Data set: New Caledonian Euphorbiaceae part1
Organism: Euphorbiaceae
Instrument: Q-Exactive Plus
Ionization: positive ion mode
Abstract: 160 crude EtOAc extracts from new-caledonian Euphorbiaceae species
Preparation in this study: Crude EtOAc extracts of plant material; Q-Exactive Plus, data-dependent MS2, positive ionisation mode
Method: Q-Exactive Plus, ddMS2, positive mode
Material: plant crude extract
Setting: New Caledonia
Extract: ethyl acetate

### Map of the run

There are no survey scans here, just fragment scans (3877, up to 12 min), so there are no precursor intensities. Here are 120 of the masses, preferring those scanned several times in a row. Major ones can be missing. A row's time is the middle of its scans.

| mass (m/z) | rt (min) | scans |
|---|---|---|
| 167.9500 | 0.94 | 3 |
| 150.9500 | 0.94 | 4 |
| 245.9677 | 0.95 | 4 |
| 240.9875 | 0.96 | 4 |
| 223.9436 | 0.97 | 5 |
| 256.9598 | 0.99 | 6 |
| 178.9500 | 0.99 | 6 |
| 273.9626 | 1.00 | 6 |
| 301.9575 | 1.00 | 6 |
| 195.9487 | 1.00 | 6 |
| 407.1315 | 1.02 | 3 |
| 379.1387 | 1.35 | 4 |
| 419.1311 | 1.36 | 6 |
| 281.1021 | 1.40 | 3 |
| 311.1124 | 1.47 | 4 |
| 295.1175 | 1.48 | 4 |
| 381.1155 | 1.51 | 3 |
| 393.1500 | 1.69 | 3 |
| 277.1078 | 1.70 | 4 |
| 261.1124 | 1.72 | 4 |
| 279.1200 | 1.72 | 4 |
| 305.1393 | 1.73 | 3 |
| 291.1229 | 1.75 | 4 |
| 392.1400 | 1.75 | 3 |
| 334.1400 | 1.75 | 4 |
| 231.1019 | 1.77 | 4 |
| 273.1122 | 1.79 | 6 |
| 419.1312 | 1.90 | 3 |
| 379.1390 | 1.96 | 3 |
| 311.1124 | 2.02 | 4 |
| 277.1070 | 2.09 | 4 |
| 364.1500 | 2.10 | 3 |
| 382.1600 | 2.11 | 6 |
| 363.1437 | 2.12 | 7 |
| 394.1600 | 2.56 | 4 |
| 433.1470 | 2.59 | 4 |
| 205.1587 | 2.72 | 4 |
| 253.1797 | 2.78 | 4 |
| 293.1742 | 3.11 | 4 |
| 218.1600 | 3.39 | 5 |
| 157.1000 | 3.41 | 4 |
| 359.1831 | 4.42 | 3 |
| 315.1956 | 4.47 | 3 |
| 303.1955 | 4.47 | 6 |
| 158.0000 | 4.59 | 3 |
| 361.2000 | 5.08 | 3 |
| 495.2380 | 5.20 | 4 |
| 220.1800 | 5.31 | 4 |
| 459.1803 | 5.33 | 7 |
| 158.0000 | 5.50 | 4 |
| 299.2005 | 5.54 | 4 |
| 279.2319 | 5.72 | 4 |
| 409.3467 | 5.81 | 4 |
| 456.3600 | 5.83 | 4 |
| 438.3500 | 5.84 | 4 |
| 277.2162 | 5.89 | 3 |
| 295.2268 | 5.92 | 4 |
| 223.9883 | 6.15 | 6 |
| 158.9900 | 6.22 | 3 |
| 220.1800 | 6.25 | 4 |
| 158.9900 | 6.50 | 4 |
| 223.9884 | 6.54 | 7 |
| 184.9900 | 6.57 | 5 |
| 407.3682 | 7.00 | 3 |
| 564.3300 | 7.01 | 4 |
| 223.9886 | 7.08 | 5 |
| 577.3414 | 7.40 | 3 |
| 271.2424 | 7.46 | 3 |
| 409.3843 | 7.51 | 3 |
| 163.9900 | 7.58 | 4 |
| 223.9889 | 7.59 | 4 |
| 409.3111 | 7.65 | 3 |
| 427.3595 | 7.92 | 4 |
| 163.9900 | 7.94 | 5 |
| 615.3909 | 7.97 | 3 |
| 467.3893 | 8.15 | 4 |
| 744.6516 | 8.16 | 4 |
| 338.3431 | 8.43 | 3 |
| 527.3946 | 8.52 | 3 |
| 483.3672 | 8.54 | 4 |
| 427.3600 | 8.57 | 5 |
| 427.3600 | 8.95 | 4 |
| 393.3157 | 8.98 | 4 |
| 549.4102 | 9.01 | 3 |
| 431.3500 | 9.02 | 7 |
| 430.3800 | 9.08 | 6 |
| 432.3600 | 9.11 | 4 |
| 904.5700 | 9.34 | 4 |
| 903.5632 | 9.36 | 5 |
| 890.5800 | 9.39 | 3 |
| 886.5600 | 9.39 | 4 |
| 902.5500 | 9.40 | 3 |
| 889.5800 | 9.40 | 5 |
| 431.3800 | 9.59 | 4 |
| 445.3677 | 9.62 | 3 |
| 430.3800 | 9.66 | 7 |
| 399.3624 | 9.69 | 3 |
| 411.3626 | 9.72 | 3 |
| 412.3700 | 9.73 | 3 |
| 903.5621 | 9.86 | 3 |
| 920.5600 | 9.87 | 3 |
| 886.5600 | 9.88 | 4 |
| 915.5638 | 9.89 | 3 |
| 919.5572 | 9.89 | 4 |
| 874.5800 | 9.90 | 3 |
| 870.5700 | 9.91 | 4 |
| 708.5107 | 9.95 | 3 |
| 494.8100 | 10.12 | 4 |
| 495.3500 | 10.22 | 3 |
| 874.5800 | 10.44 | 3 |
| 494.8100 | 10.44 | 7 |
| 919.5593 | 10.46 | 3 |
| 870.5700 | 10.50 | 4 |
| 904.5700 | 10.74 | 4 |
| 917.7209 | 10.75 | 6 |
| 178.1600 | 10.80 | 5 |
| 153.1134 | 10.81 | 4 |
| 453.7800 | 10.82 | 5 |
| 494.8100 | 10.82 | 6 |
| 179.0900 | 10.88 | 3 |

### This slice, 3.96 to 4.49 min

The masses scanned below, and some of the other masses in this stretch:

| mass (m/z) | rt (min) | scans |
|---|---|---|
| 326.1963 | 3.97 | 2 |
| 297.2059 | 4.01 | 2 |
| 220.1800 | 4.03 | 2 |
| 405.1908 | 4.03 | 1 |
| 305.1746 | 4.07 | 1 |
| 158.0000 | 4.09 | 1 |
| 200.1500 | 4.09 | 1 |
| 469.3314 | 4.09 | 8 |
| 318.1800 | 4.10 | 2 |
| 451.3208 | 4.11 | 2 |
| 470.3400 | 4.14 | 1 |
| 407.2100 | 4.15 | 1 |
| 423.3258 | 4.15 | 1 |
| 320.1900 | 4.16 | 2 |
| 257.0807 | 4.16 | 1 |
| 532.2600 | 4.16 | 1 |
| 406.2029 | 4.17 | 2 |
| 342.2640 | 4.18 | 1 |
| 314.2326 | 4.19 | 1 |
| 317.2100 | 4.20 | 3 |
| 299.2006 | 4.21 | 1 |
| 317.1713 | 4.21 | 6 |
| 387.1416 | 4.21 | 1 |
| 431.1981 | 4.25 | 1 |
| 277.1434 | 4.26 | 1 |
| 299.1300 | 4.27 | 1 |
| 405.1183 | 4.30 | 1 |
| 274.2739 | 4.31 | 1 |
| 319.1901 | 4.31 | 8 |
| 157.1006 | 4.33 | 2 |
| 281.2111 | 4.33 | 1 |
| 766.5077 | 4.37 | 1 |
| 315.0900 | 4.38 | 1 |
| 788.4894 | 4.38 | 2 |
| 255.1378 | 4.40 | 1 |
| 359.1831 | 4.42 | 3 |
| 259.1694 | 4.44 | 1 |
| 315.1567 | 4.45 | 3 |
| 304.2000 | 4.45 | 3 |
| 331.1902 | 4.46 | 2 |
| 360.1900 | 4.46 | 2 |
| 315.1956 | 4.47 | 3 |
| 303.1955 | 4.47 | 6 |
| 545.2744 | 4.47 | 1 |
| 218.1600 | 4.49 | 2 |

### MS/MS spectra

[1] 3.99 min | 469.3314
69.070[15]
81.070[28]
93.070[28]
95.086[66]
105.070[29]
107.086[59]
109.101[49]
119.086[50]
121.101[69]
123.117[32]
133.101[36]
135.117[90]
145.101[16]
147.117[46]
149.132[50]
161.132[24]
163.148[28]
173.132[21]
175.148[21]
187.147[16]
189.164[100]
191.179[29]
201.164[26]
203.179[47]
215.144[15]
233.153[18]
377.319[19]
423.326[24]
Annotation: Level 3: C30H44O4 | [M+H]+ | CC12CCC3(C)CCC(C)(C(=O)O)CC3=C1CC(=O)C1C3(C)CCC(=O)C(C)(C)C3CCC12C or isomer.
Peak formulas, by exact mass:
- 69.070 C5H9+
- 81.070 C6H9+
- 93.070 C7H9+
- 95.086 C7H11+
- 105.070 C8H9+
- 107.086 C8H11+
- 109.101 C8H13+
- 119.086 C9H11+
- 123.117 C9H15+
- 135.117 C10H15+
- 147.117 C11H15+
- 149.132 C11H17+
- 161.132 C12H17+
- 163.148 C12H19+
- 173.132 C13H17+
- 175.148 C13H19+
- 187.147 C14H19+
- 189.164 C14H21+
- 423.326 C29H43O2+ (loss of CH2O2)

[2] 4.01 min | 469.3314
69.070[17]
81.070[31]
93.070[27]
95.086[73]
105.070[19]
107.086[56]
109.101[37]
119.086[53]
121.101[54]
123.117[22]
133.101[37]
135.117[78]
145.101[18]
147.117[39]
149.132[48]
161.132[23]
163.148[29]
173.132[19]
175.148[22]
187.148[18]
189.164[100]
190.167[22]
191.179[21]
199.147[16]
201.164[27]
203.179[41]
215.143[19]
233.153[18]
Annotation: Level 3: C30H44O4 | [M+H]+ | O=C1CCC2(C)C(CCC3(C)C2C(=O)CC2=C4CC(C)(C(=O)O)CCC4(C)CCC23C)C1(C)C or isomer.
Peak formulas, by exact mass:
- 69.070 C5H9+
- 81.070 C6H9+
- 93.070 C7H9+
- 95.086 C7H11+
- 105.070 C8H9+
- 107.086 C8H11+
- 109.101 C8H13+
- 119.086 C9H11+
- 123.117 C9H15+
- 135.117 C10H15+
- 147.117 C11H15+
- 149.132 C11H17+
- 161.132 C12H17+
- 163.148 C12H19+
- 173.132 C13H17+
- 175.148 C13H19+
- 187.148 C14H19+
- 189.164 C14H21+
- 199.147 C15H19+
- 215.143 C15H19O+

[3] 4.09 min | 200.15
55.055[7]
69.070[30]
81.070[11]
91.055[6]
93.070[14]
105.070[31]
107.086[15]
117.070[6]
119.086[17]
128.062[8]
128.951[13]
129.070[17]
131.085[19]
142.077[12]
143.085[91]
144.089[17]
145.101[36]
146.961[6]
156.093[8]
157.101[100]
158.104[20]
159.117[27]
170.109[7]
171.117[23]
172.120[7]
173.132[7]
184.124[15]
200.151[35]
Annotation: No annotation.

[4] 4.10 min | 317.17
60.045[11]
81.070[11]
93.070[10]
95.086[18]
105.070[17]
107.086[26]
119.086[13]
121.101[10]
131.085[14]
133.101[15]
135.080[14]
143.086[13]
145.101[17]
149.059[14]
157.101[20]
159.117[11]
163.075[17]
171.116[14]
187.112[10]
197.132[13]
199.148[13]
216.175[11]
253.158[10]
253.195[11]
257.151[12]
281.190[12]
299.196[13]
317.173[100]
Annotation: By mass alone: 143.086 C11H11+, 131.085 C10H11+, 119.086 C9H11+, 107.086 C8H11+, 105.070 C8H9+, 95.086 C7H11+, 93.070 C7H9+, 81.070 C6H9+, 60.045 C2H6NO+.

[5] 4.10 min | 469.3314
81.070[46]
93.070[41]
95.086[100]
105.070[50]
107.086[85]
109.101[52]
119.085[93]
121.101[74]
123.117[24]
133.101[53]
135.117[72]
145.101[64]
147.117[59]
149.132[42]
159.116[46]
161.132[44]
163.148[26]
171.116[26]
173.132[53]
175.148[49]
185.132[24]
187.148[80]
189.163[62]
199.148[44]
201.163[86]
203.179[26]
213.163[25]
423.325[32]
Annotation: Level 3: C30H44O4 | [M+H]+ | CC1(C(=O)O)CCC2(C)CCC3(C)C(=C2C1)CC(=O)C1C2(C)CCC(=O)C(C)(C)C2CCC13C or isomer.
Peak formulas, by exact mass:
- 81.070 C6H9+
- 93.070 C7H9+
- 95.086 C7H11+
- 105.070 C8H9+
- 107.086 C8H11+
- 109.101 C8H13+
- 119.085 C9H11+
- 123.117 C9H15+
- 135.117 C10H15+
- 147.117 C11H15+
- 149.132 C11H17+
- 161.132 C12H17+
- 163.148 C12H19+
- 171.116 C13H15+
- 173.132 C13H17+
- 175.148 C13H19+
- 187.148 C14H19+
- 189.163 C14H21+
- 199.148 C15H19+
- 423.325 C29H43O2+ (loss of CH2O2)

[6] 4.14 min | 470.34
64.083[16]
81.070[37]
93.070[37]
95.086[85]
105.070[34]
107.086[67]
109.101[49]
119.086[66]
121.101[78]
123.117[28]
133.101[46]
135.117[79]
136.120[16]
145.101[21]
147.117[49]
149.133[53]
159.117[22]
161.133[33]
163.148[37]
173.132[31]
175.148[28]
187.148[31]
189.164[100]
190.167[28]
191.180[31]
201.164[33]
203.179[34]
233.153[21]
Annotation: By mass alone: 173.132 C13H17+, 163.148 C12H19+, 161.133 C12H17+, 149.133 C11H17+, 147.117 C11H15+, 135.117 C10H15+, 123.117 C9H15+, 119.086 C9H11+, 109.101 C8H13+, 107.086 C8H11+, 105.070 C8H9+, 95.086 C7H11+, 93.070 C7H9+, 81.070 C6H9+.

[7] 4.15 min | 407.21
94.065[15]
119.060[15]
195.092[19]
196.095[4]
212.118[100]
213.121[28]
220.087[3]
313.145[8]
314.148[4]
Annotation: By mass alone: 119.060 C7H7N2+, 94.065 C6H8N+.

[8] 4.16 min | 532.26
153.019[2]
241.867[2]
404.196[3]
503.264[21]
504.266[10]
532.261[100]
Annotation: Best ion formula, uncertain: C27H40NaO9+. What was isolated is the M+1 isotope of that ion.

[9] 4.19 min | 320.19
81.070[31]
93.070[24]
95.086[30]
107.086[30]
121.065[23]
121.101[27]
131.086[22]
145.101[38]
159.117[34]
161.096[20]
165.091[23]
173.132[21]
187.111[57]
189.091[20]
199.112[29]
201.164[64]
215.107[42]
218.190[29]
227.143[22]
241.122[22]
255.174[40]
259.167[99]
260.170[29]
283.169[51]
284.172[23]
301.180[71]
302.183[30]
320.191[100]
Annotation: By mass alone: 173.132 C13H17+, 131.086 C10H11+, 107.086 C8H11+, 95.086 C7H11+, 93.070 C7H9+, 81.070 C6H9+.

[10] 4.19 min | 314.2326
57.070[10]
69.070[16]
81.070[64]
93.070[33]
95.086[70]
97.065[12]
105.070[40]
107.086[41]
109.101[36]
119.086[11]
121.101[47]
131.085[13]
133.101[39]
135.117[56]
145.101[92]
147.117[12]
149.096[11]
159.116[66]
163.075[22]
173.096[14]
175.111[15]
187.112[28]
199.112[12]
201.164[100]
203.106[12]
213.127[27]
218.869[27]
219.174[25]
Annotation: By mass alone: 135.117 C10H15+, 109.101 C8H13+, 107.086 C8H11+, 105.070 C8H9+, 97.065 C6H9O+, 95.086 C7H11+, 93.070 C7H9+, 81.070 C6H9+, 69.070 C5H9+, 57.070 C4H9+.

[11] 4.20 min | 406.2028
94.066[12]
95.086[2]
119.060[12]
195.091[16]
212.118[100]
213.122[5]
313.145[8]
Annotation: By mass alone: 119.060 C7H7N2+, 94.066 C6H8N+.

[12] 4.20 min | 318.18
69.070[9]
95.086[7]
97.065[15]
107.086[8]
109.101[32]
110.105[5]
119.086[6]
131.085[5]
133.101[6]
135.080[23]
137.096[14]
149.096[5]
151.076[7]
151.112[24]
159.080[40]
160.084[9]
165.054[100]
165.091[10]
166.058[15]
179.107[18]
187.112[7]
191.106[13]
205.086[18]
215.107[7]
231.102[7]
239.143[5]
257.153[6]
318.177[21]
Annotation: By mass alone: 151.112 C10H15O+, 151.076 C9H11O2+, 137.096 C9H13O+, 135.080 C9H11O+, 131.085 C10H11+, 119.086 C9H11+, 109.101 C8H13+, 107.086 C8H11+, 97.065 C6H9O+, 95.086 C7H11+, 69.070 C5H9+.

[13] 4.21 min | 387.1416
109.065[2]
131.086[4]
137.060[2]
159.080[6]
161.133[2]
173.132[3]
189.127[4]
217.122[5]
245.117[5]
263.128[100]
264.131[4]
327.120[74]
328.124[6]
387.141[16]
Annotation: No confident match or formula.

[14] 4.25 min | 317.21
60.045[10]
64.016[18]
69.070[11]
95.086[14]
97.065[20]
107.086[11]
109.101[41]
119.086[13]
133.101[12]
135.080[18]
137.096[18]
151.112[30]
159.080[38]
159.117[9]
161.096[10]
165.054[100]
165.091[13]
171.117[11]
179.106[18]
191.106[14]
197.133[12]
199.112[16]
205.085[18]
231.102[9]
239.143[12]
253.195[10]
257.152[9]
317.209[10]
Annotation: By mass alone: 171.117 C13H15+, 151.112 C10H15O+, 137.096 C9H13O+, 135.080 C9H11O+, 119.086 C9H11+, 109.101 C8H13+, 107.086 C8H11+, 97.065 C6H9O+, 95.086 C7H11+, 69.070 C5H9+, 60.045 C2H6NO+.

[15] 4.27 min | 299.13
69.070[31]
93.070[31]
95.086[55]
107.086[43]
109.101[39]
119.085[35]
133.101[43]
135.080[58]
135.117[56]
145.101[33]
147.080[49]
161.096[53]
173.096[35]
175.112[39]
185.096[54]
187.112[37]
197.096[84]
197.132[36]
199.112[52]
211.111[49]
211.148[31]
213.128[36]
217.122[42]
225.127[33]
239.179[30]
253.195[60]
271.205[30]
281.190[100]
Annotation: By mass alone: 135.117 C10H15+, 119.085 C9H11+, 109.101 C8H13+, 107.086 C8H11+, 95.086 C7H11+, 93.070 C7H9+, 69.070 C5H9+.

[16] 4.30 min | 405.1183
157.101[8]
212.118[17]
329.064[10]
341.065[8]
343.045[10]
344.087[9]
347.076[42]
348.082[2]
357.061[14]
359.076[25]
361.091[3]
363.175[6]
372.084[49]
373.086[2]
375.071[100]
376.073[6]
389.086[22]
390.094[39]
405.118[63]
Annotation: Putatively 5,7-dihydroxy-3,6-dimethoxy-2-(3,4,5-trimethoxyphenyl)-4H-chromen-4-one (C20H20O9, [M+H]+): COc1cc(-c2oc3cc(O)c(OC)c(O)c3c(=O)c2OC)cc(OC)c1OC. Class: Phenylpropanoids and polyketides > Flavonoids.
Peak formulas, by exact mass:
- 341.065 C18H13O7+
- 343.045 C17H11O8+
- 347.076 C17H15O8+ (loss of C3H6O)
- 357.061 C18H13O8+
- 359.076 C18H15O8+ (loss of C2H6O)
- 372.084 C19H16O8+•
- 375.071 C18H15O9+ (loss of C2H6)
- 389.086 C19H17O9+ (loss of CH4)
- 390.094 C19H18O9+•
- 405.118 precursor

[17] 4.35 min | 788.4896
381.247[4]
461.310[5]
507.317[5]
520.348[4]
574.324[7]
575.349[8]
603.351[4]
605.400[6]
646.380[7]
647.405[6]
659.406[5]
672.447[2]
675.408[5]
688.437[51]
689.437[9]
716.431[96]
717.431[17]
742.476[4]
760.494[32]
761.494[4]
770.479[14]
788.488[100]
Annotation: C38H67N7O9, [M+Na]+: Comptonellin D or an isomer (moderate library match). O=C1C(C)N(C)C(=O)C(C(C)CC)NC(=O)C(C(O)C(C)C)NC(=O)C(C)N(C)C(=O)C(C)N(C)C(=O)C(CC(C)C=C)NC(=O)C(CC(C)CO)N1C.
Peak formulas, by exact mass:
- 575.349 C35H47N2O5+
- 605.400 C29H54N6NaO6+
- 688.437 C33H59N7NaO7+
- 716.431 C34H59N7NaO8+ (loss of C4H8O)
- 760.494 C37H67N7NaO8+ (loss of CO)
- 770.479 C38H65N7NaO8+ (loss of H2O)
- 788.488 precursor

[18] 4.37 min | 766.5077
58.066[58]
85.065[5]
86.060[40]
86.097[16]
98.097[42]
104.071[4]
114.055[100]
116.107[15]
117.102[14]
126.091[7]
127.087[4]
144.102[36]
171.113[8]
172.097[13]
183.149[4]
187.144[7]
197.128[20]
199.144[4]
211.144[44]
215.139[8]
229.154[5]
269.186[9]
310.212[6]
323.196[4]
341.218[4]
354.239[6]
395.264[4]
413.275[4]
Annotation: Comes out with scan 17, and together they fit one molecule, C38H67N7O9, as [M+Na]+ there and [M+H]+ here. [M+H]+ of C38H67N7O9. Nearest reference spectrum Comptonellin D, C1(=O)C(C)N(C)C(=O)C(CC(C)C=C)NC(=O)C(CC(C)CO)N(C)C(=O)C(C)N(C)C(=O)C(C(C)CC)NC(=O)C(C(O)C(C)C)NC(=O)C(C)N1C; the fit is partial, so an isomer is as likely.
Peak formulas, by exact mass:
- 98.097 C6H12N+
- 104.071 C4H10NO2+
- 114.055 C5H8NO2+
- 116.107 C6H14NO+
- 117.102 C5H13N2O+
- 126.091 C7H12NO+
- 127.087 C6H11N2O+
- 144.102 C7H14NO2+
- 171.113 C8H15N2O2+
- 172.097 C8H14NO3+
- 187.144 C9H19N2O2+
- 197.128 C10H17N2O2+
- 199.144 C10H19N2O2+
- 211.144 C11H19N2O2+
- 215.139 C10H19N2O3+
- 229.154 C11H21N2O3+
- 269.186 C14H25N2O3+
- 310.212 C16H28N3O3+
- 323.196 C17H27N2O4+
- 395.264 C19H39O8+

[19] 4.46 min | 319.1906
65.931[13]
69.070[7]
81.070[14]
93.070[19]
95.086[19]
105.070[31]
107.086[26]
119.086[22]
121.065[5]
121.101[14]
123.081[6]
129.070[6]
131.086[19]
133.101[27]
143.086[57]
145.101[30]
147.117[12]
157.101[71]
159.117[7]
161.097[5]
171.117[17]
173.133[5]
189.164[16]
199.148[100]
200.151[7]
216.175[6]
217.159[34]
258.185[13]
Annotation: By mass alone: 173.133 C13H17+, 171.117 C13H15+, 157.101 C12H13+, 147.117 C11H15+, 143.086 C11H11+, 131.086 C10H11+, 129.070 C10H9+, 123.081 C8H11O+, 121.065 C8H9O+, 119.086 C9H11+, 107.086 C8H11+, 105.070 C8H9+, 95.086 C7H11+, 93.070 C7H9+, 81.070 C6H9+, 69.070 C5H9+. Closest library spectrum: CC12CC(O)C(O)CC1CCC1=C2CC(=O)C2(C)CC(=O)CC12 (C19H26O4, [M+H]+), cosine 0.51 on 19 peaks; too weak to name it.

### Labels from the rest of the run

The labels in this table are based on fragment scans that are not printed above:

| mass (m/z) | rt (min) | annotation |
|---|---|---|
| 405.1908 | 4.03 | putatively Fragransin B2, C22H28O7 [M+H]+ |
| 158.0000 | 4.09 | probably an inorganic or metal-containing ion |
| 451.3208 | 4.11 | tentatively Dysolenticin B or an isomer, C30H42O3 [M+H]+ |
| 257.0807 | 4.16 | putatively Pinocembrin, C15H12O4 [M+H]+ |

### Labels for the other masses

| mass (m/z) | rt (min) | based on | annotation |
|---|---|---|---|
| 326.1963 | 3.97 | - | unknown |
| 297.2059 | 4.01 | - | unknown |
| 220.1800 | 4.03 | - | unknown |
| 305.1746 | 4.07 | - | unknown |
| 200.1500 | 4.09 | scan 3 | unknown |
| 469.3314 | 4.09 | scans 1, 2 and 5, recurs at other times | tentatively CC1(C(=O)O)CCC2(C)CCC3(C)C(=C2C1)CC(=O)C1C2(C)CCC(=O)C(C)(C)C2CCC13C or an isomer, C30H44O4 [M+H]+ (perhaps background, or a peak's tail) |
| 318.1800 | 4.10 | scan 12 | unknown |
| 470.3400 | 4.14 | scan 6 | unknown |
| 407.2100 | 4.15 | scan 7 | unknown |
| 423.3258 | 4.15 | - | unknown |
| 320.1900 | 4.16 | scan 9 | unknown |
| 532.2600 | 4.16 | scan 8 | perhaps an isotope peak of C27H40NaO9+ |
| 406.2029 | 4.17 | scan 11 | unknown |
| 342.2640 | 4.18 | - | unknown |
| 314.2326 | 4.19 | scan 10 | unknown |
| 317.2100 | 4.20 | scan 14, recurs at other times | unknown (perhaps background, or a peak's tail) |
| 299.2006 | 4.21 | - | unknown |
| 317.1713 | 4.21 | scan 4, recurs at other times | unknown (perhaps background, or a peak's tail) |
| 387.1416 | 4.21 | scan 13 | unknown |
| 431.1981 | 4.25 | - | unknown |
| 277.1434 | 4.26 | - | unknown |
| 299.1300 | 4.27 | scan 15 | unknown |
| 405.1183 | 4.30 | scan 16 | putatively 5,7-dihydroxy-3,6-dimethoxy-2-(3,4,5-trimethoxyphenyl)-4H-chromen-4-one, C20H20O9 [M+H]+ |
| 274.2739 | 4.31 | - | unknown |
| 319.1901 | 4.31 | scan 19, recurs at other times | unknown (perhaps background, or a peak's tail) |
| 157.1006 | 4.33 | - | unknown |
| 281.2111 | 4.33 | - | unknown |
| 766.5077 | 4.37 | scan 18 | tentatively Comptonellin D or an isomer, C38H67N7O9 [M+H]+ |
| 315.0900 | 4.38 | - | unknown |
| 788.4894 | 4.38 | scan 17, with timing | probably [M+Na]+ of the molecule that gives 766.5077 (tentatively Comptonellin D or an isomer) |
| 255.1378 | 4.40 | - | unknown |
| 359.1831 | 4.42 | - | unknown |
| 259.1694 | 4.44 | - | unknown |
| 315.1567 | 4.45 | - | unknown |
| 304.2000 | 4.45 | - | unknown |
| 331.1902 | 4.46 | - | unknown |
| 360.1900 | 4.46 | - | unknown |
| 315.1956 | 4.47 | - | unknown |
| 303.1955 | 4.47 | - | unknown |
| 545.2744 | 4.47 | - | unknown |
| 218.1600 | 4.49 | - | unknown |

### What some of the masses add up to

- At 4.37 min, 2 masses probably come from one molecule, tentatively Comptonellin D or an isomer (C38H67N7O9): 766.5077 [M+H]+ and 788.4894 [M+Na]+.